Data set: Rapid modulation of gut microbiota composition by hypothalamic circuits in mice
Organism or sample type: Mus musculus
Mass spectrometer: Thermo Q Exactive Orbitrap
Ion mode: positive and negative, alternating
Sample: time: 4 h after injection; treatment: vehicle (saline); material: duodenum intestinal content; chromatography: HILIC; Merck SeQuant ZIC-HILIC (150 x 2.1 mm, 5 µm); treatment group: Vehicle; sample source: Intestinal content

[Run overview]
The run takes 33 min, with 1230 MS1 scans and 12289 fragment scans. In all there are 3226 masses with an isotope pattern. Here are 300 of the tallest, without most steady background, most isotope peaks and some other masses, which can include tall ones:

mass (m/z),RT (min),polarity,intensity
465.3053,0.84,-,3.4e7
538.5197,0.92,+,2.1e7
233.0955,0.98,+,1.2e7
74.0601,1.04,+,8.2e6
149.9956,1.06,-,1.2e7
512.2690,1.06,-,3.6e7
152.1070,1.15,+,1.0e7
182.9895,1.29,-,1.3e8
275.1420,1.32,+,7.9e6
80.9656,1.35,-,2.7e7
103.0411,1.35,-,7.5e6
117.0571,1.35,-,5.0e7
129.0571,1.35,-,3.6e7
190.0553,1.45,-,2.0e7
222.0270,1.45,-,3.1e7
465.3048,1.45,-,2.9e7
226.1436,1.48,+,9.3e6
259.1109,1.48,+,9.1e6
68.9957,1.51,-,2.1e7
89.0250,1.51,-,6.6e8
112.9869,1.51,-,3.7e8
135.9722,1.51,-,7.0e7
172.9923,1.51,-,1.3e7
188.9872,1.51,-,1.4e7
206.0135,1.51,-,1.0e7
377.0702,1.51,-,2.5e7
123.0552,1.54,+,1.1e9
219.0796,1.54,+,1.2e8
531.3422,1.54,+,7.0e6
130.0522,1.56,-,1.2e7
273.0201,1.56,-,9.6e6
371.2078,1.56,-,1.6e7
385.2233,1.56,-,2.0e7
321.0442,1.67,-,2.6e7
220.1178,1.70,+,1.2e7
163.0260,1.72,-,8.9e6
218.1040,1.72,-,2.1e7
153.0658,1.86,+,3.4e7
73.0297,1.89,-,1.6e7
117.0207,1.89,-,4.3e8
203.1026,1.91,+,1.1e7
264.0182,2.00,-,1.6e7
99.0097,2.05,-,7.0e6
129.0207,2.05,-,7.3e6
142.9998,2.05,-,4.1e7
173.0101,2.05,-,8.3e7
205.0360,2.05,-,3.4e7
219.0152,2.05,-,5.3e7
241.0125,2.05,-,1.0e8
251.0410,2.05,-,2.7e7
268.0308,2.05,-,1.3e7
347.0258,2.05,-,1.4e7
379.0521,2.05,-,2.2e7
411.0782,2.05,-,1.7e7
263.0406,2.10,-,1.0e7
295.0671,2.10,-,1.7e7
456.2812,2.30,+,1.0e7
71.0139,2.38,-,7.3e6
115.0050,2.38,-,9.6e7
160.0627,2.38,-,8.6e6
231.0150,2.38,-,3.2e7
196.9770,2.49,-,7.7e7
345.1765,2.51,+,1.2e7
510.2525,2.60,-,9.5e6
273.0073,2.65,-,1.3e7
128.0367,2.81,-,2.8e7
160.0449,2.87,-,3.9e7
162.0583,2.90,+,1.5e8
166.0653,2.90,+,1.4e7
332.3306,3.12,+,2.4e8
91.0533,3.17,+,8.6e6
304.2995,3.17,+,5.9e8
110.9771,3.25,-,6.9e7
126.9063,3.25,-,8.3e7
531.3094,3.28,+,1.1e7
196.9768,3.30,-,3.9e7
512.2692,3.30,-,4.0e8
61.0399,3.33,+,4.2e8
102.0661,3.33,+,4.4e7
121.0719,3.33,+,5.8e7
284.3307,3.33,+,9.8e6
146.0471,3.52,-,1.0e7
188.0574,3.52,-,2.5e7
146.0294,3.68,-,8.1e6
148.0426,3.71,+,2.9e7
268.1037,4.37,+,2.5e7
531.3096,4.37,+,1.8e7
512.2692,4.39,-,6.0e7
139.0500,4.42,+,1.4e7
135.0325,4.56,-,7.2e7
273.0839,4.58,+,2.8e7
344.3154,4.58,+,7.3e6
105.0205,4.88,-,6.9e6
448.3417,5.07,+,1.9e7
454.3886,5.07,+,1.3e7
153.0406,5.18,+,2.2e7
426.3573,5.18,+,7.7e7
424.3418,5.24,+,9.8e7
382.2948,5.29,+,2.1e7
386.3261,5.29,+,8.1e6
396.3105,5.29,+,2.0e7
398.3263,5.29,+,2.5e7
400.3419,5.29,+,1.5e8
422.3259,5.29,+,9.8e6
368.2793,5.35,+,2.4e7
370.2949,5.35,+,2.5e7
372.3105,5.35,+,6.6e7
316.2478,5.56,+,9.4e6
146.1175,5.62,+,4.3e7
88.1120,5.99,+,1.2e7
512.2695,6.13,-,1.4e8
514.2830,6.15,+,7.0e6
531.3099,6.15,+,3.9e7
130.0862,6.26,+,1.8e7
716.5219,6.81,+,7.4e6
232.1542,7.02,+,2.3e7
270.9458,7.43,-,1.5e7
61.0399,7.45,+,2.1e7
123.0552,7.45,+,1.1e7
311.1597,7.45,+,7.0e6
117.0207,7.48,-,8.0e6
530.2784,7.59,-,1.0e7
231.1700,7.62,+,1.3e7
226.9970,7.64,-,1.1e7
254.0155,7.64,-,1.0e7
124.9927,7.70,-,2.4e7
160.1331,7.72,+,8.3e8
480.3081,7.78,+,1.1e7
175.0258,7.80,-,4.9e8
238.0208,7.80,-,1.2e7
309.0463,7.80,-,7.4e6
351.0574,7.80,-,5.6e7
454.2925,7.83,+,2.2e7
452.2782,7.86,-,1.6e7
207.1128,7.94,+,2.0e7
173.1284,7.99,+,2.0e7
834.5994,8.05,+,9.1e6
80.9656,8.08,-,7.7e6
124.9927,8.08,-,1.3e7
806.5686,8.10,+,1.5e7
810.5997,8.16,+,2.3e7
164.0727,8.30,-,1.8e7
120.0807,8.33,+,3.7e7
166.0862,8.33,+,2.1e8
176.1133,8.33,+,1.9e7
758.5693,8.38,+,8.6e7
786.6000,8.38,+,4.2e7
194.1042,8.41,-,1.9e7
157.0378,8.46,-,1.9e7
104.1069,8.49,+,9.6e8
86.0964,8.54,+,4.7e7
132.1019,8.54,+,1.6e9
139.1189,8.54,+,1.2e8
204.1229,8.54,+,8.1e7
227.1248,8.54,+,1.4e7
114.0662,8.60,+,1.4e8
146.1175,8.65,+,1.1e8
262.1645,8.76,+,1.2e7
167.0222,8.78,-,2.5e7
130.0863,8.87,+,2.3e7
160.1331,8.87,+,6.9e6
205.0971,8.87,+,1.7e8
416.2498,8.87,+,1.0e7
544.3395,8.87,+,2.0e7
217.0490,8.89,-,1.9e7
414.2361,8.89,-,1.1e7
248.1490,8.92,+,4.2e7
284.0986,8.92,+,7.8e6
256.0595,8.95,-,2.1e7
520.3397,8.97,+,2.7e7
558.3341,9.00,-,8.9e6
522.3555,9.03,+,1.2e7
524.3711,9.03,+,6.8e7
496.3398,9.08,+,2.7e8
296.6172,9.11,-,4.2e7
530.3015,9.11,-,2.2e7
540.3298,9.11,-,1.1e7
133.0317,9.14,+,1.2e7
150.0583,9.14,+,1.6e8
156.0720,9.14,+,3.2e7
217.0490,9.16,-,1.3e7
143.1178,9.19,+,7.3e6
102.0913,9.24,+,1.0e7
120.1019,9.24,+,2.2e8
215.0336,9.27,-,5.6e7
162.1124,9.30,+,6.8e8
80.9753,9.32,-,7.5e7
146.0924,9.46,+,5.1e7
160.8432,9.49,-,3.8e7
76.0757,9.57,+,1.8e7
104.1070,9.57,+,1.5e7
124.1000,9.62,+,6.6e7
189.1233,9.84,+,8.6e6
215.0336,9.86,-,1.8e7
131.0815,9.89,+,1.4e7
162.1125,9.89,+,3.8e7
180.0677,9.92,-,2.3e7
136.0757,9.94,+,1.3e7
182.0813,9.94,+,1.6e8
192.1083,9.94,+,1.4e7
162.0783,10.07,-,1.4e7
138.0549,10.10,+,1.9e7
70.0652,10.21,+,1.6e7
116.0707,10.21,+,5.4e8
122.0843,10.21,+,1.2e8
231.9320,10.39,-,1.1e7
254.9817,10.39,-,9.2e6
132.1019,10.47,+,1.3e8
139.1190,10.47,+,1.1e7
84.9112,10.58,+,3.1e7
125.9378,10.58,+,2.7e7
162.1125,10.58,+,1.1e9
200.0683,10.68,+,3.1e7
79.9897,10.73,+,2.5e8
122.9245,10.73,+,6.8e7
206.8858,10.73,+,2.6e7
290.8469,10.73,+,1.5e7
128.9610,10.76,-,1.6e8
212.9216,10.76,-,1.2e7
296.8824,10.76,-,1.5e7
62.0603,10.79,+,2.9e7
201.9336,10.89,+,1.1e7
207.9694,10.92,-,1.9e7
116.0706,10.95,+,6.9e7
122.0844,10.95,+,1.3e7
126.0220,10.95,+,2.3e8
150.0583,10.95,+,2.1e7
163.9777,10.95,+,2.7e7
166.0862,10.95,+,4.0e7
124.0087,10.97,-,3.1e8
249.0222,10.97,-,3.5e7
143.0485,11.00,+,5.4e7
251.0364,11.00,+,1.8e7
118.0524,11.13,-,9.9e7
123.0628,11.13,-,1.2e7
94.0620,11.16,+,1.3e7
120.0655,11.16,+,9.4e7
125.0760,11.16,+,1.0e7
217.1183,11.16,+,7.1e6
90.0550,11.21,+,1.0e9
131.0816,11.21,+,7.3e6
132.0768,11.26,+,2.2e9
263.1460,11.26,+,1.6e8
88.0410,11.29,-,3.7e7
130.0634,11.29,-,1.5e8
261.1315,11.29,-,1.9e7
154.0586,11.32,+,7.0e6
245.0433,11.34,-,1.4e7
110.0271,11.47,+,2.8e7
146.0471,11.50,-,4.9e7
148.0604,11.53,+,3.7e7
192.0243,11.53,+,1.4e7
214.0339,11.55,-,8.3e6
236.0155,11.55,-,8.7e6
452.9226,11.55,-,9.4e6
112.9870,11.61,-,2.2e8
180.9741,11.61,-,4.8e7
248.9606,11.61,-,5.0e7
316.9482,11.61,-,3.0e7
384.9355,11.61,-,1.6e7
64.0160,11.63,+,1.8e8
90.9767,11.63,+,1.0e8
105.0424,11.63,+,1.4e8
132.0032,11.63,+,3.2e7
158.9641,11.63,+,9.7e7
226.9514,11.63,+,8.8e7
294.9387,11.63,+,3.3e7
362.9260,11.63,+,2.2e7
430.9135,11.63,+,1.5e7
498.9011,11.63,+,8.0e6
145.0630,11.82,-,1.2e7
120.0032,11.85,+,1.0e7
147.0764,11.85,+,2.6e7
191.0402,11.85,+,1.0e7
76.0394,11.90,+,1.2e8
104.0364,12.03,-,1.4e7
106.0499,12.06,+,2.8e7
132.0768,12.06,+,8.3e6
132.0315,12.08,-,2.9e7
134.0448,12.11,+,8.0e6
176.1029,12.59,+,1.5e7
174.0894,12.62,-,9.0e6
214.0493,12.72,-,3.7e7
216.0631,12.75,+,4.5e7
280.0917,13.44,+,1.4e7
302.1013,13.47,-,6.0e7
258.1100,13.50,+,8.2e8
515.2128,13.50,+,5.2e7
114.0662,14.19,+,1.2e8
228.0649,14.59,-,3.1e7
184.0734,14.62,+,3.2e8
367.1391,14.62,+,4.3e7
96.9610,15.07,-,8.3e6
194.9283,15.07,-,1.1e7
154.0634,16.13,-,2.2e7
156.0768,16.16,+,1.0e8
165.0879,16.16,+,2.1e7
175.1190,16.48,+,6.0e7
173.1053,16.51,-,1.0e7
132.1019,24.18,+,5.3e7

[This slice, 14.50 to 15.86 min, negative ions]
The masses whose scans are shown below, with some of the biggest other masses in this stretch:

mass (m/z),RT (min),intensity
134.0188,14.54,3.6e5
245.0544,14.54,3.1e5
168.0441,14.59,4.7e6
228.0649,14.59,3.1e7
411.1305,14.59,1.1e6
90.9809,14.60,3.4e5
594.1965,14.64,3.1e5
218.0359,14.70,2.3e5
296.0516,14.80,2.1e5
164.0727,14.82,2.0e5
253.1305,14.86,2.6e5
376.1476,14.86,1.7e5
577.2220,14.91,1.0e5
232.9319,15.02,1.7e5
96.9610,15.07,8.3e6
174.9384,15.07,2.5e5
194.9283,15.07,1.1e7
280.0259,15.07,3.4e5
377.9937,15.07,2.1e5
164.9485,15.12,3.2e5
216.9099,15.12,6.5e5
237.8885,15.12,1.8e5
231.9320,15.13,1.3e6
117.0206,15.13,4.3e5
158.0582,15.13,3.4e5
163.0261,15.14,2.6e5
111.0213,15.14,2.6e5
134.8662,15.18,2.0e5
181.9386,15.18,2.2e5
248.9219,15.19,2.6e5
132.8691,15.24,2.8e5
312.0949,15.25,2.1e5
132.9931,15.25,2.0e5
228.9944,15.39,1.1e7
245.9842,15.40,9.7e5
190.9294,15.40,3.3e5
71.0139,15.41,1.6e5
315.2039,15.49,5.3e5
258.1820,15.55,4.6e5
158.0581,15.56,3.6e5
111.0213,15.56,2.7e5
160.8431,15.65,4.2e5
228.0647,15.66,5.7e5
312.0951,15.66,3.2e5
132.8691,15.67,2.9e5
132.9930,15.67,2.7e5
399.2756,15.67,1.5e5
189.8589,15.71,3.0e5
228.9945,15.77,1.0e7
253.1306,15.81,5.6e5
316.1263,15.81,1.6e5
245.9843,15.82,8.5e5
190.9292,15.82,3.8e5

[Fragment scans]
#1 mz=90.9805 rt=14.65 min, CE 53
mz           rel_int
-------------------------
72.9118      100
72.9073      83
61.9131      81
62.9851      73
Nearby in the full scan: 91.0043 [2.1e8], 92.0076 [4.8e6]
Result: Likely inorganic or metal-containing ion. The spectrum may be mixed.

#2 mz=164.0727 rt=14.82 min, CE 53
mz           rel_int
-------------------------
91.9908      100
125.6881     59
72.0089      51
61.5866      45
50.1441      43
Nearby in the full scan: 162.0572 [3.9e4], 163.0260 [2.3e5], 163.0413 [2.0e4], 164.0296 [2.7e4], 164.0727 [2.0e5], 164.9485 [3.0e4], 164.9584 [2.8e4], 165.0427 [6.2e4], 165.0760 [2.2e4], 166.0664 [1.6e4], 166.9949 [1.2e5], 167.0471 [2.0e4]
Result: Best ion formula, uncertain: C9H10NO2-.
Fragment ions: 72.0089 = C2H2NO2- (C7H8 lost)

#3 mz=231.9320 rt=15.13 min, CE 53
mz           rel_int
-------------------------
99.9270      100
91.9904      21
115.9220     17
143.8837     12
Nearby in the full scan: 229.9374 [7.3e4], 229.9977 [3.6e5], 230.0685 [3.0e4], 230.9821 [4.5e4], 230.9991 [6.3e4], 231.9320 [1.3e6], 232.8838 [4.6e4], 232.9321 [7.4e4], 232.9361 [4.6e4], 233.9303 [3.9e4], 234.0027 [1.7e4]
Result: Likely inorganic or metal-containing ion.

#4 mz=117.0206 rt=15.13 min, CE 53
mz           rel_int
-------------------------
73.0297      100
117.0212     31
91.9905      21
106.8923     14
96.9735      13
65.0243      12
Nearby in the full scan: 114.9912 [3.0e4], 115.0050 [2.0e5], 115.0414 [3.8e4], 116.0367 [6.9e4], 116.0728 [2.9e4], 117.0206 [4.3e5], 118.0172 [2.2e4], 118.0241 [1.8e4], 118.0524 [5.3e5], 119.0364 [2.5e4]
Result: Precursor loses CO2 to 73.0297. Small ions: 73.0297 C3H5O2-.

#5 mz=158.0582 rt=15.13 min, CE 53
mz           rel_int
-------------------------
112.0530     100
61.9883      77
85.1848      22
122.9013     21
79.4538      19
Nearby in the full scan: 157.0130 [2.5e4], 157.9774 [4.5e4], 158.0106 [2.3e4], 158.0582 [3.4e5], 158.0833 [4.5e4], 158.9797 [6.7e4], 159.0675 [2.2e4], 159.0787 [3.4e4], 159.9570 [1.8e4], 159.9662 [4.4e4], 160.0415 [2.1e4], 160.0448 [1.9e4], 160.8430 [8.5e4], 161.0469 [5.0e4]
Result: Best ion formula, uncertain: C3H13NO4P-. This scan alone may not settle the call.

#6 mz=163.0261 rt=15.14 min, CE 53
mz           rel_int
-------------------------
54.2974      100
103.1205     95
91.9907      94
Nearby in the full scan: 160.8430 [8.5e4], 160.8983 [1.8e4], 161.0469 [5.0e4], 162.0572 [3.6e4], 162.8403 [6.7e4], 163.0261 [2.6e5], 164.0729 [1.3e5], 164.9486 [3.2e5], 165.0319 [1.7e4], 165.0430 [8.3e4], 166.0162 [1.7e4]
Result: Best ion formula, uncertain: C6H3N4O2-. This scan alone may not settle the call. Much of the strong signal is not assigned to this ion.

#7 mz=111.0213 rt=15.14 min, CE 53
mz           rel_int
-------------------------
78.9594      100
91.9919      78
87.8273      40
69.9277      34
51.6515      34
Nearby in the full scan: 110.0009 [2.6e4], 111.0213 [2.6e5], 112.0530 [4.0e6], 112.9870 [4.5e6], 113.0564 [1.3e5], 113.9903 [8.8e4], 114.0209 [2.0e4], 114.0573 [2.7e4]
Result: Likely inorganic or metal-containing ion. This scan alone may not settle the call.

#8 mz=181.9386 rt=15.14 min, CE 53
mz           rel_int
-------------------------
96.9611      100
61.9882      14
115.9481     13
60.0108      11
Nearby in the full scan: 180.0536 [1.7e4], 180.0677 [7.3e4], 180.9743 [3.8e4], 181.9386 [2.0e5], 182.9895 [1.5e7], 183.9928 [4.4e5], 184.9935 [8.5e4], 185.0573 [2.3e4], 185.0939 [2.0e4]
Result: Likely inorganic or metal-containing ion.

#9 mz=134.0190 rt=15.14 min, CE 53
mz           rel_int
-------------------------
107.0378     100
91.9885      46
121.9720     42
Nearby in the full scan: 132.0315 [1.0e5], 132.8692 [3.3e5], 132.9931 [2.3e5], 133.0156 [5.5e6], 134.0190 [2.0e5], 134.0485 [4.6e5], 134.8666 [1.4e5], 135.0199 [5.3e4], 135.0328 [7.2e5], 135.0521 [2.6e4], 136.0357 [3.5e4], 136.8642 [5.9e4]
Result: Best ion formula, uncertain: C5HN4O-. The selected precursor is its M+1 isotope peak. The spectrum may be mixed.

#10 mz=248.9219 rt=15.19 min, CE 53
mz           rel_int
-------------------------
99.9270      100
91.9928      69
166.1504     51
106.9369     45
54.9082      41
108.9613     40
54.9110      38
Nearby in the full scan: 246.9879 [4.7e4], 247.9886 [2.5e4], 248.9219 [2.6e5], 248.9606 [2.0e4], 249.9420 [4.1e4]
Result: Likely inorganic or metal-containing ion.

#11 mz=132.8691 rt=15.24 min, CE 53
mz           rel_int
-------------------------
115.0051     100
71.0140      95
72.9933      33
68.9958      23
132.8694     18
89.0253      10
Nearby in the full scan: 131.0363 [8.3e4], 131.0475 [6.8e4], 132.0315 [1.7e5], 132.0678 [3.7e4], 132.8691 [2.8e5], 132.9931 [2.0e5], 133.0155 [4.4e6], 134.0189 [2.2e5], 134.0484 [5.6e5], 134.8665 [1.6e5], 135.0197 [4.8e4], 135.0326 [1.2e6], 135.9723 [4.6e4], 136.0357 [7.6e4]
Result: No confident match or formula. The spectrum may be mixed.

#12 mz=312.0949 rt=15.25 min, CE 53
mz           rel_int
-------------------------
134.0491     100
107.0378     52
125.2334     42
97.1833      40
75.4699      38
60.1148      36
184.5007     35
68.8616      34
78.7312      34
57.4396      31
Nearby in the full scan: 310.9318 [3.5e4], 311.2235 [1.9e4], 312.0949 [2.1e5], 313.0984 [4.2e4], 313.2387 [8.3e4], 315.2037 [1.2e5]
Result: [M+HCOO]- of C10H13N5O4; probably Adenosine, Nc1ncnc2c1ncn2C1OC(CO)C(O)C1O or a near isomer. Much of the strong signal is not assigned to this ion.

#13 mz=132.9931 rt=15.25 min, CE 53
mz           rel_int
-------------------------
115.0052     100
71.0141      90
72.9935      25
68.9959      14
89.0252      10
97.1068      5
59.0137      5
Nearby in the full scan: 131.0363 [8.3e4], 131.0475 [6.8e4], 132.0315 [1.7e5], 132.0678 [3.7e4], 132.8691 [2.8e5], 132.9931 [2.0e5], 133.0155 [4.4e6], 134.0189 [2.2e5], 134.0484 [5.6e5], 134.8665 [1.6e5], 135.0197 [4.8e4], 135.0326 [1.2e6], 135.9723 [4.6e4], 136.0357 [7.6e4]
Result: Small ions: 71.0141 C3H3O2-, 59.0137 C2H3O2-. The spectrum may be mixed.

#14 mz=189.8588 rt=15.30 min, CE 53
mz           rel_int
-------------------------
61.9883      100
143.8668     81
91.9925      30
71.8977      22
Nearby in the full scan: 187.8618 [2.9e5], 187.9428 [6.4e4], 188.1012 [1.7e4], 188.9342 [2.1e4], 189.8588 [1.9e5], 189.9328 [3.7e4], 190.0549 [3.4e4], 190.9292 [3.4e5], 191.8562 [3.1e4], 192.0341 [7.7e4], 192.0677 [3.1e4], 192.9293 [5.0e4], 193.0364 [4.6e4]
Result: Likely inorganic or metal-containing ion. This scan alone may not settle the call.

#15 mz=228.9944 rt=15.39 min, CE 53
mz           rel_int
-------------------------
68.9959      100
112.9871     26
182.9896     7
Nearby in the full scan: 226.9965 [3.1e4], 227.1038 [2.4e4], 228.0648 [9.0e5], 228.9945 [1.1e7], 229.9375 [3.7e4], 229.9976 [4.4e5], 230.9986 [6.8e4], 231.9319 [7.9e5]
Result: Best ion formula, uncertain: C4H3F6O4-.
Fragment ions: 68.9959 = CF3-; 182.9896 = C3HF6O2- (CH2O2 lost)

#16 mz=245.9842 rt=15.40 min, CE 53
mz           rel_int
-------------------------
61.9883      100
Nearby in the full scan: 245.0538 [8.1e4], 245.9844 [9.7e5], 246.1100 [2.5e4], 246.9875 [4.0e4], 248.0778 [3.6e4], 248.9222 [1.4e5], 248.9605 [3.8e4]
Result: Candidate ion formulas, none certain: C4H9NO7PS- 0.19.

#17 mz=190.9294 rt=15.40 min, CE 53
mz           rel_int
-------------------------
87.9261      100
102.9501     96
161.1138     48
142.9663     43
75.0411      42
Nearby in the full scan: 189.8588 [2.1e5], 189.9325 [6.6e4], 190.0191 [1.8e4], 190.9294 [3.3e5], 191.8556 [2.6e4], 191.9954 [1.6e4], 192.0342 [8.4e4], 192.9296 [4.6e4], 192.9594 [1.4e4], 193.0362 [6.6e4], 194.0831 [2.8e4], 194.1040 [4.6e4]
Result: Likely inorganic or metal-containing ion.

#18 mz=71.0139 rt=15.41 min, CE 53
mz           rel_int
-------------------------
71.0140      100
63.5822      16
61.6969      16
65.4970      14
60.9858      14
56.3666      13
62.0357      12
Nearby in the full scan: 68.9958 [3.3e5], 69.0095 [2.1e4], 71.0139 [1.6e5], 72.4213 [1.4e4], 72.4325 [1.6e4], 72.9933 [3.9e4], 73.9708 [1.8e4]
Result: Best ion formula, uncertain: C3H3O2-. Possibly formed in the source.

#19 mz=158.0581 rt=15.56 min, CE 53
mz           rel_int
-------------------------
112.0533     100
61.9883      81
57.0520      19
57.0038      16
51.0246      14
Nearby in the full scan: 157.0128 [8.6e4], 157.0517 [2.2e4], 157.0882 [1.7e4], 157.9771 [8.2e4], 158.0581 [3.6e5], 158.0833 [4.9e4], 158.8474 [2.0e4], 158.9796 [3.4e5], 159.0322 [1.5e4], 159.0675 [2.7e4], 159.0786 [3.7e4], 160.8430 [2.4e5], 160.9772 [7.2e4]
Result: Best ion formula, uncertain: C3H13NO4P-. This scan alone may not settle the call.

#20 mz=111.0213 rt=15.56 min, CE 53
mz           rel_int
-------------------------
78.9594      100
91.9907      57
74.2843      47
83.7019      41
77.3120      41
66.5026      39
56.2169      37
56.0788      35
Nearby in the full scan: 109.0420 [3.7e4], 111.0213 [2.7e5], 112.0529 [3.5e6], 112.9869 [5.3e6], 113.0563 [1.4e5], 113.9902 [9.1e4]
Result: Likely inorganic or metal-containing ion. This scan alone may not settle the call.

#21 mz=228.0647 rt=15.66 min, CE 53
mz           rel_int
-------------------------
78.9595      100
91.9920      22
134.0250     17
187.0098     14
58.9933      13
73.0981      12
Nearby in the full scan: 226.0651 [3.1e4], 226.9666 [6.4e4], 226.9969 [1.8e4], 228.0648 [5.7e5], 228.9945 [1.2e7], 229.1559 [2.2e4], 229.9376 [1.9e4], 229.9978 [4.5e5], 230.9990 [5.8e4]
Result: Candidate ion formulas, none certain: C6H15NO6P- 0.19.

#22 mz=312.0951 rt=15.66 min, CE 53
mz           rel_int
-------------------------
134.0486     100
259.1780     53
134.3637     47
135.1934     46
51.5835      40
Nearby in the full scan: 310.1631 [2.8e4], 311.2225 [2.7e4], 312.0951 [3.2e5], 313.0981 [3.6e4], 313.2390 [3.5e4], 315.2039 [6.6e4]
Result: Best ion formula, uncertain: C11H14N5O6-. This scan alone may not settle the call. Much of the strong signal is not assigned to this ion.

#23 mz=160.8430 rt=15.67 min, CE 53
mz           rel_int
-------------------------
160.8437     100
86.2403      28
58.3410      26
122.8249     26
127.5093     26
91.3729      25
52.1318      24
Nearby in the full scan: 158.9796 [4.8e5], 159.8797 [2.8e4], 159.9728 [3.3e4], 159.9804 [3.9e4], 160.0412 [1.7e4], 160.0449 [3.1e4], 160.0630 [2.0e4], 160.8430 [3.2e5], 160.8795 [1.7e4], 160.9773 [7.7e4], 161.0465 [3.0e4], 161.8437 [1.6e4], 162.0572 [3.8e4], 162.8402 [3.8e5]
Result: Likely inorganic or metal-containing ion. This scan alone may not settle the call.

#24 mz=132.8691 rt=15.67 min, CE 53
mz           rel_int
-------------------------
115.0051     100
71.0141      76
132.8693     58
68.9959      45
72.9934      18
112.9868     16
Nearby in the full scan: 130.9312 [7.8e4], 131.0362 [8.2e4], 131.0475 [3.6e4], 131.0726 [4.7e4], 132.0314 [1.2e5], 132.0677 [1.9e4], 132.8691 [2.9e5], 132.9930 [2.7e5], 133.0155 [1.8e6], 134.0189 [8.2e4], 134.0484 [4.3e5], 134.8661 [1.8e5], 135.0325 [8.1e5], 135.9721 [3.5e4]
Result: No annotation. The spectrum may be mixed.

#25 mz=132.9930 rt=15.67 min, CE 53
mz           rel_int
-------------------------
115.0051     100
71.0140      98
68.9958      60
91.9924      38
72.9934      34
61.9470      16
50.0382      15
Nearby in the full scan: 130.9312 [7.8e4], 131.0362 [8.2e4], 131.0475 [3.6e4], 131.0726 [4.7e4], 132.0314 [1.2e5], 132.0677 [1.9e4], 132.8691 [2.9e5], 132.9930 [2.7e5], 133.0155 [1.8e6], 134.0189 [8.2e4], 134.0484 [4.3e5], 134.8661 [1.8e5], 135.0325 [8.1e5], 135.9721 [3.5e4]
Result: Small ions: 71.0140 C3H3O2-. The spectrum may be mixed.

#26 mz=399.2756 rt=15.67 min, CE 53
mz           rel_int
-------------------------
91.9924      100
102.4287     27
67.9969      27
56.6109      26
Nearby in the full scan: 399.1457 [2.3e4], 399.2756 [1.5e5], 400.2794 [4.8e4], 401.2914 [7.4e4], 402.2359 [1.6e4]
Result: Best ion formula, uncertain: C22H39O6-. This scan alone may not settle the call. Much of the strong signal is not assigned to this ion.

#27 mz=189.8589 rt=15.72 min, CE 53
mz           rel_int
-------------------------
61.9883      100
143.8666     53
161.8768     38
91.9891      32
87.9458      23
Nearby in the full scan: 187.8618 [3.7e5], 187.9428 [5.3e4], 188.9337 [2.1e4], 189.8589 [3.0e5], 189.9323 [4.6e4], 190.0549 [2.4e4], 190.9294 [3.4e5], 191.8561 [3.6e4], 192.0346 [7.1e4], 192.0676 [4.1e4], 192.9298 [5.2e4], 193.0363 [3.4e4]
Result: Likely inorganic or metal-containing ion. This scan alone may not settle the call.

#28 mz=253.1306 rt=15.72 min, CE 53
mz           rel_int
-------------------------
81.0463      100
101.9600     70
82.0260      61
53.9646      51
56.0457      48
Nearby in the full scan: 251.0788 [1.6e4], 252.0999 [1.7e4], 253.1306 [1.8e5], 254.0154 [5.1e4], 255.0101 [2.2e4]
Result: Best ion formula, uncertain: C11H17N4O3-. This scan alone may not settle the call. Much of the strong signal is not assigned to this ion.

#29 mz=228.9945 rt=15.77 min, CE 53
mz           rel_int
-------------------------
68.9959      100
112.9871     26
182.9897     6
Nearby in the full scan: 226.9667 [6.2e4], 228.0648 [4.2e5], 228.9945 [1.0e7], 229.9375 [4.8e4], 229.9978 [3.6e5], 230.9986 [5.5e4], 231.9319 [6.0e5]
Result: Best ion formula, uncertain: C4H3F6O4-.
Fragment ions: 68.9959 = CF3-; 182.9897 = C3HF6O2- (CH2O2 lost)

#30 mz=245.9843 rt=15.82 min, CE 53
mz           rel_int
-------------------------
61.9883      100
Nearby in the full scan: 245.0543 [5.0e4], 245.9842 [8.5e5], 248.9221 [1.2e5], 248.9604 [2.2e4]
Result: Candidate ion formulas, none certain: C4H9NO7PS- 0.42.

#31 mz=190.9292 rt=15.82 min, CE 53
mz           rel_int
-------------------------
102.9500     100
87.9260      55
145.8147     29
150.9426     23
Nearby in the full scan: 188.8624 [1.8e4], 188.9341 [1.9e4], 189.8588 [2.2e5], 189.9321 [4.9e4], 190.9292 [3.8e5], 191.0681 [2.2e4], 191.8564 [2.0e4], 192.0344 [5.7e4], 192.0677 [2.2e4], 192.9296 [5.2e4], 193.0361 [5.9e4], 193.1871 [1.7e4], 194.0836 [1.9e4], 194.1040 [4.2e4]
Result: Likely inorganic or metal-containing ion.

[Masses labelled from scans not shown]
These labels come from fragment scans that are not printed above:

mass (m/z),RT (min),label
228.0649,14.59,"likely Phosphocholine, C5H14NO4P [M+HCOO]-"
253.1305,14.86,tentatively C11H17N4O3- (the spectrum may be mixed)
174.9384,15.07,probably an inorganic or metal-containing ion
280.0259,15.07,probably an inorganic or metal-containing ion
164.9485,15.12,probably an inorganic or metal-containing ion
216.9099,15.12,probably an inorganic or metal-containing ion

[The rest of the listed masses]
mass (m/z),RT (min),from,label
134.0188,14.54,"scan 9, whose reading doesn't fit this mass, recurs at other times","unlabelled (perhaps background, or a peak's tail)"
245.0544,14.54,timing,probably [M+NO3]- of the molecule that gives 228.0649 (likely Phosphocholine)
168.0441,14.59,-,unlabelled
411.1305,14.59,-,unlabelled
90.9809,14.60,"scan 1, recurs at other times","probably an inorganic or metal-containing ion (perhaps background, or a peak's tail)"
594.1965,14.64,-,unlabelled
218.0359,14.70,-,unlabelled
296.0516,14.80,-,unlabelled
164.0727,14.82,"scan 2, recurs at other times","tentatively C9H10NO2- (perhaps background, or a peak's tail)"
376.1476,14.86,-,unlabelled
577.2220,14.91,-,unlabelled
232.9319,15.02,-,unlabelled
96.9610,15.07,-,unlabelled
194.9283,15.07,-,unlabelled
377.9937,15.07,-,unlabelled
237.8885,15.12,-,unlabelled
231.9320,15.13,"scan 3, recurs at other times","probably an inorganic or metal-containing ion (perhaps background, or a peak's tail)"
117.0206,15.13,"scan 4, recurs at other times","unlabelled (perhaps background, or a peak's tail)"
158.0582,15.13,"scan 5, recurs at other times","tentatively C3H13NO4P- (perhaps background, or a peak's tail)"
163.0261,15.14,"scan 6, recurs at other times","tentatively C6H3N4O2- (the spectrum may be mixed) (perhaps background, or a peak's tail)"
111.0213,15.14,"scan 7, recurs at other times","probably an inorganic or metal-containing ion (perhaps background, or a peak's tail)"
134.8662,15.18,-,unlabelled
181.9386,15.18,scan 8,probably an inorganic or metal-containing ion
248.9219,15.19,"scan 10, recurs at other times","probably an inorganic or metal-containing ion (perhaps background, or a peak's tail)"
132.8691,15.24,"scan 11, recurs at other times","unlabelled (perhaps background, or a peak's tail)"
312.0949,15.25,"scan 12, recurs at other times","likely Adenosine or an isomer, C10H13N5O4 [M+HCOO]- (the spectrum may be mixed) (perhaps background, or a peak's tail)"
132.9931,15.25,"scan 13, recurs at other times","unlabelled (perhaps background, or a peak's tail)"
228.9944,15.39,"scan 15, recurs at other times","tentatively C4H3F6O4- (perhaps background, or a peak's tail)"
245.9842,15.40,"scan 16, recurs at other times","unlabelled (perhaps background, or a peak's tail)"
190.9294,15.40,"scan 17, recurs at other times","probably an inorganic or metal-containing ion (perhaps background, or a peak's tail)"
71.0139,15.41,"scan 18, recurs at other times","tentatively C3H3O2- (perhaps background, or a peak's tail)"
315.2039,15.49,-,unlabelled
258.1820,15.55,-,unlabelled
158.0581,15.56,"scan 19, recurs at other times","tentatively C3H13NO4P- (perhaps background, or a peak's tail)"
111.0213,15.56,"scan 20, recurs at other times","probably an inorganic or metal-containing ion (perhaps background, or a peak's tail)"
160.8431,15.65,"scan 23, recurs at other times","probably an inorganic or metal-containing ion (perhaps background, or a peak's tail)"
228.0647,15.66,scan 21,unlabelled
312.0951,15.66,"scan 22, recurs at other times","tentatively C11H14N5O6- (the spectrum may be mixed) (perhaps background, or a peak's tail)"
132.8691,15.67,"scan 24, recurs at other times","unlabelled (perhaps background, or a peak's tail)"
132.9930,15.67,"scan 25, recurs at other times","unlabelled (perhaps background, or a peak's tail)"
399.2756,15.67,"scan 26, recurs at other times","tentatively C22H39O6- (the spectrum may be mixed) (perhaps background, or a peak's tail)"
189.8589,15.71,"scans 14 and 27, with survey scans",probably an isotope peak of 187.8618
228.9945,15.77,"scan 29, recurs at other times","tentatively C4H3F6O4- (perhaps background, or a peak's tail)"
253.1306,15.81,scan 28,tentatively C11H17N4O3- (the spectrum may be mixed)
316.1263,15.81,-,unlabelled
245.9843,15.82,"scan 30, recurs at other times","unlabelled (perhaps background, or a peak's tail)"
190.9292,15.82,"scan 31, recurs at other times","probably an inorganic or metal-containing ion (perhaps background, or a peak's tail)"

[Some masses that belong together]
- At 14.59 min, 2 masses probably come from one molecule, likely Phosphocholine (C5H14NO4P): 228.0649 [M+HCOO]- and 245.0544 [M+NO3]-.